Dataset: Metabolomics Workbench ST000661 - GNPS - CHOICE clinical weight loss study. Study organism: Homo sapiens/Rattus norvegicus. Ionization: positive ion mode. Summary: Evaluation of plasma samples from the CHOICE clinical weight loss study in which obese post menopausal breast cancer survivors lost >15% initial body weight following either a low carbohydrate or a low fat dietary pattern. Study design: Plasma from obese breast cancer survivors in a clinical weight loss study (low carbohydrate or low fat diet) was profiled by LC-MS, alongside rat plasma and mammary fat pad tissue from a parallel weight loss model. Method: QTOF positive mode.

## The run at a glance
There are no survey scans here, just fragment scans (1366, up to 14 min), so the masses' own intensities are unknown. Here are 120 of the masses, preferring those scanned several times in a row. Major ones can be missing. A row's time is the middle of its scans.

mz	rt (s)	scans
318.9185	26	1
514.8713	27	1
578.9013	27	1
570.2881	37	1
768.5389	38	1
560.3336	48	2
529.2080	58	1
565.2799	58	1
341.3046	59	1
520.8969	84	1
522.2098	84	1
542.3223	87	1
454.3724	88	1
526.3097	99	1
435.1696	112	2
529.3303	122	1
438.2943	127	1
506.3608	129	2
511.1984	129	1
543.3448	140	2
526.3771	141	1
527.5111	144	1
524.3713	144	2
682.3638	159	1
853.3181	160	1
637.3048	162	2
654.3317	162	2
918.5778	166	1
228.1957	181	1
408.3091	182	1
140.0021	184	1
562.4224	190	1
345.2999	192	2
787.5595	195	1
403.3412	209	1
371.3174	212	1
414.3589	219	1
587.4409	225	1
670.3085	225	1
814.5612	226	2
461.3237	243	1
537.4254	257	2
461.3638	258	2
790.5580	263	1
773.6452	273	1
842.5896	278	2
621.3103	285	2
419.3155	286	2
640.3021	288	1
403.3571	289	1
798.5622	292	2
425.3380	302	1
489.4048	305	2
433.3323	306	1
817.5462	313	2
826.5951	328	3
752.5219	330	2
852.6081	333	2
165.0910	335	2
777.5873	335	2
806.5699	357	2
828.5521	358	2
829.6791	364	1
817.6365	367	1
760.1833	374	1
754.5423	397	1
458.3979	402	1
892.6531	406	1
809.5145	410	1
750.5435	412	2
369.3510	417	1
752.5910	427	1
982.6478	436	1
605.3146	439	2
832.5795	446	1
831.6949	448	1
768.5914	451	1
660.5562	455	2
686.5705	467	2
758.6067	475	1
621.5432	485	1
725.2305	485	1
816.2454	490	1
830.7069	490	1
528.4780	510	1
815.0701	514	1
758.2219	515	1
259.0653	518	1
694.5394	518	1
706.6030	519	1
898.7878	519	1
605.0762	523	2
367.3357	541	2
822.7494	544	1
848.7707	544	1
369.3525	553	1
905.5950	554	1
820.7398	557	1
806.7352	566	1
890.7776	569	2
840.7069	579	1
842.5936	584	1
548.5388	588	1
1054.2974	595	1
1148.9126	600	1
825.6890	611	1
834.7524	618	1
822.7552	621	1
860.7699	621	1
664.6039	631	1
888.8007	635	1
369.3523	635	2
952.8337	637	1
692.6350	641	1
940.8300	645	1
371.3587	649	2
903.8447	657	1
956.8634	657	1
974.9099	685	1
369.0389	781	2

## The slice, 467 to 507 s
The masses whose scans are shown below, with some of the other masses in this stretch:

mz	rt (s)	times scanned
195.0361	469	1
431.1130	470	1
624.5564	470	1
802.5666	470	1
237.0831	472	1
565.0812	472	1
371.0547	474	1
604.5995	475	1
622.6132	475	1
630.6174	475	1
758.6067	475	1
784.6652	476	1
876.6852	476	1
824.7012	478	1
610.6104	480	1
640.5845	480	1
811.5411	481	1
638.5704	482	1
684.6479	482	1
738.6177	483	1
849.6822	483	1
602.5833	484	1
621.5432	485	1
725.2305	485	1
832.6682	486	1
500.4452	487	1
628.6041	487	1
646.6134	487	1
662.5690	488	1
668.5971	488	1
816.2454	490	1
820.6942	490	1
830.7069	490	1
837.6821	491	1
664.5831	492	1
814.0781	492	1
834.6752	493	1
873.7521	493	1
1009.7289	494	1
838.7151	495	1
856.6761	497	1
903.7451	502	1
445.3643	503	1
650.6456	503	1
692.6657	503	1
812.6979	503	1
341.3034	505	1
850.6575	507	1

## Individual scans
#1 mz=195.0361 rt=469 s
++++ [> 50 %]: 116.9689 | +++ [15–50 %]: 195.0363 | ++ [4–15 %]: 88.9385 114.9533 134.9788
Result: Reads as inorganic or metal-containing ion. Confidence 0.80.

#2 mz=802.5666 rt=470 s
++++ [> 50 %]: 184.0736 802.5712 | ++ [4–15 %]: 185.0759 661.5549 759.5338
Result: Ion formula probably C45H82NNaO7P+. Another ion of the same compound would help confirm this. Confidence 0.79.

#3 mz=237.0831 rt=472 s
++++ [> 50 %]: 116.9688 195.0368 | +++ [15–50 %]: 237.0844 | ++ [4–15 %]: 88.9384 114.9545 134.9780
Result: Reads as inorganic or metal-containing ion. Confidence 0.93.

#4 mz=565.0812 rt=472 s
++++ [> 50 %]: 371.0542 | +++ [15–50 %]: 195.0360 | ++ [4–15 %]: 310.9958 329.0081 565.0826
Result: Tentative formulas, best first: C27H22N2O8PS+ 0.09. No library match.

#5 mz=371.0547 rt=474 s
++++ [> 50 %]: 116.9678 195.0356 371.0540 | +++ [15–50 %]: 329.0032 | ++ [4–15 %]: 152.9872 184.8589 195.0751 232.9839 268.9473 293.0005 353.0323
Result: Reads as metal adduct ion. Confidence 0.78.

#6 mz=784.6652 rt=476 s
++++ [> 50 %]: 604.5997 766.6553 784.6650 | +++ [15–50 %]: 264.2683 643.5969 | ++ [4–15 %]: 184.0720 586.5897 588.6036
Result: Mass differences fit H2O to 766.6553. Likely formula C46H89NO8 ([M+H]+, ion C46H90NO8+). Confidence 0.91. Likely class: Sphingolipids. A better scan would help confirm this.

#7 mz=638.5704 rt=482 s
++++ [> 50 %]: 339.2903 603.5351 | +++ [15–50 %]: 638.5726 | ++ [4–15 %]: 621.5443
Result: [M+NH4]+ of DG 18:1_18:1, C39H72O5 (rule-based lipid annotation). Chain lengths come from the fragments; sn-positions and double-bond positions are open.

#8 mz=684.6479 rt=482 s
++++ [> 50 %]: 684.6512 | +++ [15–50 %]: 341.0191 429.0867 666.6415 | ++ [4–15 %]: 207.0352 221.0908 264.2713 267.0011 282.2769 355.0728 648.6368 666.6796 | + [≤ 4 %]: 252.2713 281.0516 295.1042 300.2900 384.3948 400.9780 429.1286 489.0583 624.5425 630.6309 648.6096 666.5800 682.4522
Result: Mass differences fit H2O to 666.6415. The ion is C42H86NO5+. A better scan would help confirm this.

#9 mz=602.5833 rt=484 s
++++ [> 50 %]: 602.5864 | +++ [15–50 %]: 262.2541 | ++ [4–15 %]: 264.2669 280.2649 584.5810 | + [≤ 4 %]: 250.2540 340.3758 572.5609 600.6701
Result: Tentatively the lipid Cer 40:2;O2 (C40H77NO3, [M+H-H2O]+). Confidence 0.67.

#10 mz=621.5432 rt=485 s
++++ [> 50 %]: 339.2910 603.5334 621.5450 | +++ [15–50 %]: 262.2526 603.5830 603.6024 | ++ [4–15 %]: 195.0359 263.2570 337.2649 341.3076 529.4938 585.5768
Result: Elutes with scan 7, and together they fit one molecule, C39H72O5, as [M+NH4]+ there and [M+H]+ here. So this ion is probably C39H73O5+.

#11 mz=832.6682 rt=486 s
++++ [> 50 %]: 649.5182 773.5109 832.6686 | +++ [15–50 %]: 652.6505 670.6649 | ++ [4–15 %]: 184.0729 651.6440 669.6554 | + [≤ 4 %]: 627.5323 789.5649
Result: Ion formula probably C50H90NO8+. A better scan would help confirm this.

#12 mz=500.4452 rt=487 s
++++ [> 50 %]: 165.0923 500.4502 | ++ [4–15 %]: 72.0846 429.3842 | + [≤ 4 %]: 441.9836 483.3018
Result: Small ions: 165.0923 C10H13O2+. Tentative formulas, best first: C33H58NO2+ 0.33. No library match.

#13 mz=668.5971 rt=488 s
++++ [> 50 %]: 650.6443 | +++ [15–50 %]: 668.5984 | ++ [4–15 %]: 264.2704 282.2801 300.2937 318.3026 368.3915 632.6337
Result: The ion is C42H79NNaO3+. Another ion of the same compound would help confirm this.

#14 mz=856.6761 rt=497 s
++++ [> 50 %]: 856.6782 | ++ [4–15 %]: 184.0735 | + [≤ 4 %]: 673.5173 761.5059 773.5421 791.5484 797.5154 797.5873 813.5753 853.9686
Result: Ion formula probably C49H95NO8P+. Confidence 0.84.

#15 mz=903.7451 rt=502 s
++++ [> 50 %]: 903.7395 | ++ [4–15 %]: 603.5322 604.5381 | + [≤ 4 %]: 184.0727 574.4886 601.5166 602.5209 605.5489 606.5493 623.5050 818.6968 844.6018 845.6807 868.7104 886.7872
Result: Ion formula probably C57H100NaO6+.

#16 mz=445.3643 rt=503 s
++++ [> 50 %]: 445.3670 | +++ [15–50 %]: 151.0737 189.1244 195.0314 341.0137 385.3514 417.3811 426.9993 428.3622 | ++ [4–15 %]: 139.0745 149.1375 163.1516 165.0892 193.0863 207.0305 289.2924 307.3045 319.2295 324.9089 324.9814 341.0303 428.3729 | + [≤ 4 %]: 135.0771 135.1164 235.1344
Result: Reads as siloxane background ion. A better scan would help confirm this. Confidence 0.90.

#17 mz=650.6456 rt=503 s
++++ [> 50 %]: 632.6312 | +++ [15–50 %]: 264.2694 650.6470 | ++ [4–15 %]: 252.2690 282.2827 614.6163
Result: The ion is C42H84NO3+. A better scan would help confirm this.

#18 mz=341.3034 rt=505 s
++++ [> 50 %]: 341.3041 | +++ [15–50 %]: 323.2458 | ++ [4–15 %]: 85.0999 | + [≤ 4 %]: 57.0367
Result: Ion formula probably C21H41O3+. May be an in-source fragment.

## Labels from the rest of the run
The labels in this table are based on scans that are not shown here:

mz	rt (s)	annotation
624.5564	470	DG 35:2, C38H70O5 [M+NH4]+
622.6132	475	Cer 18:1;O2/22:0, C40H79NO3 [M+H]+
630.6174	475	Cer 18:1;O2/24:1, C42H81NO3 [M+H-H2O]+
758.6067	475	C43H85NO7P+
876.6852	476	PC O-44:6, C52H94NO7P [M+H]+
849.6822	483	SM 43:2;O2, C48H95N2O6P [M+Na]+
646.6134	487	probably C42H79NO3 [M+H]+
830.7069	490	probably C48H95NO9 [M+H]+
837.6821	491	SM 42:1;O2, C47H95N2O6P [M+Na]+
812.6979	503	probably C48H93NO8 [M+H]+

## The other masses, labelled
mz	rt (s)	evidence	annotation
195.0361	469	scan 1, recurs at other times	probably an inorganic or metal-containing ion (perhaps background, or a peak's tail)
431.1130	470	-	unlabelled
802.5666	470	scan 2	tentatively C45H82NNaO7P+
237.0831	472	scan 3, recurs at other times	probably an inorganic or metal-containing ion (perhaps background, or a peak's tail)
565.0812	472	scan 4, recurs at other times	unlabelled (perhaps background, or a peak's tail)
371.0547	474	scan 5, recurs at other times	probably a metal adduct ion (perhaps background, or a peak's tail)
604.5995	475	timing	probably [M+H-H2O]+ of the molecule that gives 622.6132 (Cer 18:1;O2/22:0)
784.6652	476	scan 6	probably C46H89NO8 [M+H]+
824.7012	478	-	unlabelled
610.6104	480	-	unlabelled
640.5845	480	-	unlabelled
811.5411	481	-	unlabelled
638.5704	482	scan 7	DG 18:1_18:1, C39H72O5 [M+NH4]+
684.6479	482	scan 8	probably C42H86NO5+
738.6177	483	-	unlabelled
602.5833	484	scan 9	tentatively Cer 40:2;O2, C40H77NO3 [M+H-H2O]+
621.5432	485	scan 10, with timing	probably [M+H]+ of the molecule that gives 638.5704 (DG 18:1_18:1)
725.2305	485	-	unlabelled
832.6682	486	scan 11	tentatively C50H90NO8+
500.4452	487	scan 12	unlabelled
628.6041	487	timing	probably [M+H-H2O]+ of the molecule that gives 646.6134 (C42H79NO3)
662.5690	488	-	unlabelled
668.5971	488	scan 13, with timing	probably [M+Na]+ of the molecule that gives 646.6134 (C42H79NO3)
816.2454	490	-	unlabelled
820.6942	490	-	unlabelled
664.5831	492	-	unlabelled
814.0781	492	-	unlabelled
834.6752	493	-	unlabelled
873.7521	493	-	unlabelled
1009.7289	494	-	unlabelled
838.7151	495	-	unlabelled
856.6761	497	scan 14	tentatively C49H95NO8P+
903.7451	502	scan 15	tentatively C57H100NaO6+
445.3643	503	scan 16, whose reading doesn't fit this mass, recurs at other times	unlabelled (perhaps background, or a peak's tail)
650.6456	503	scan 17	probably C42H84NO3+
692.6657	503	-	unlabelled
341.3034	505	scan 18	tentatively C21H41O3+
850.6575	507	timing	probably [M+K]+ of the molecule that gives 812.6979 (C48H93NO8)

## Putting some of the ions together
- At 475 s, 2 masses probably come from one molecule, Cer 18:1;O2/22:0 (C40H79NO3): 622.6132 [M+H]+ and 604.5995 [M+H-H2O]+.
- At 482 s, 2 masses probably come from one molecule, DG 18:1_18:1 (C39H72O5): 638.5704 [M+NH4]+ and 621.5432 [M+H]+.
- At 487 s, 3 masses probably come from one molecule, C42H79NO3: 646.6134 [M+H]+, 668.5971 [M+Na]+ and 628.6041 [M+H-H2O]+.
- At 503 s, 2 masses probably come from one molecule, C48H93NO8: 812.6979 [M+H]+ and 850.6575 [M+K]+.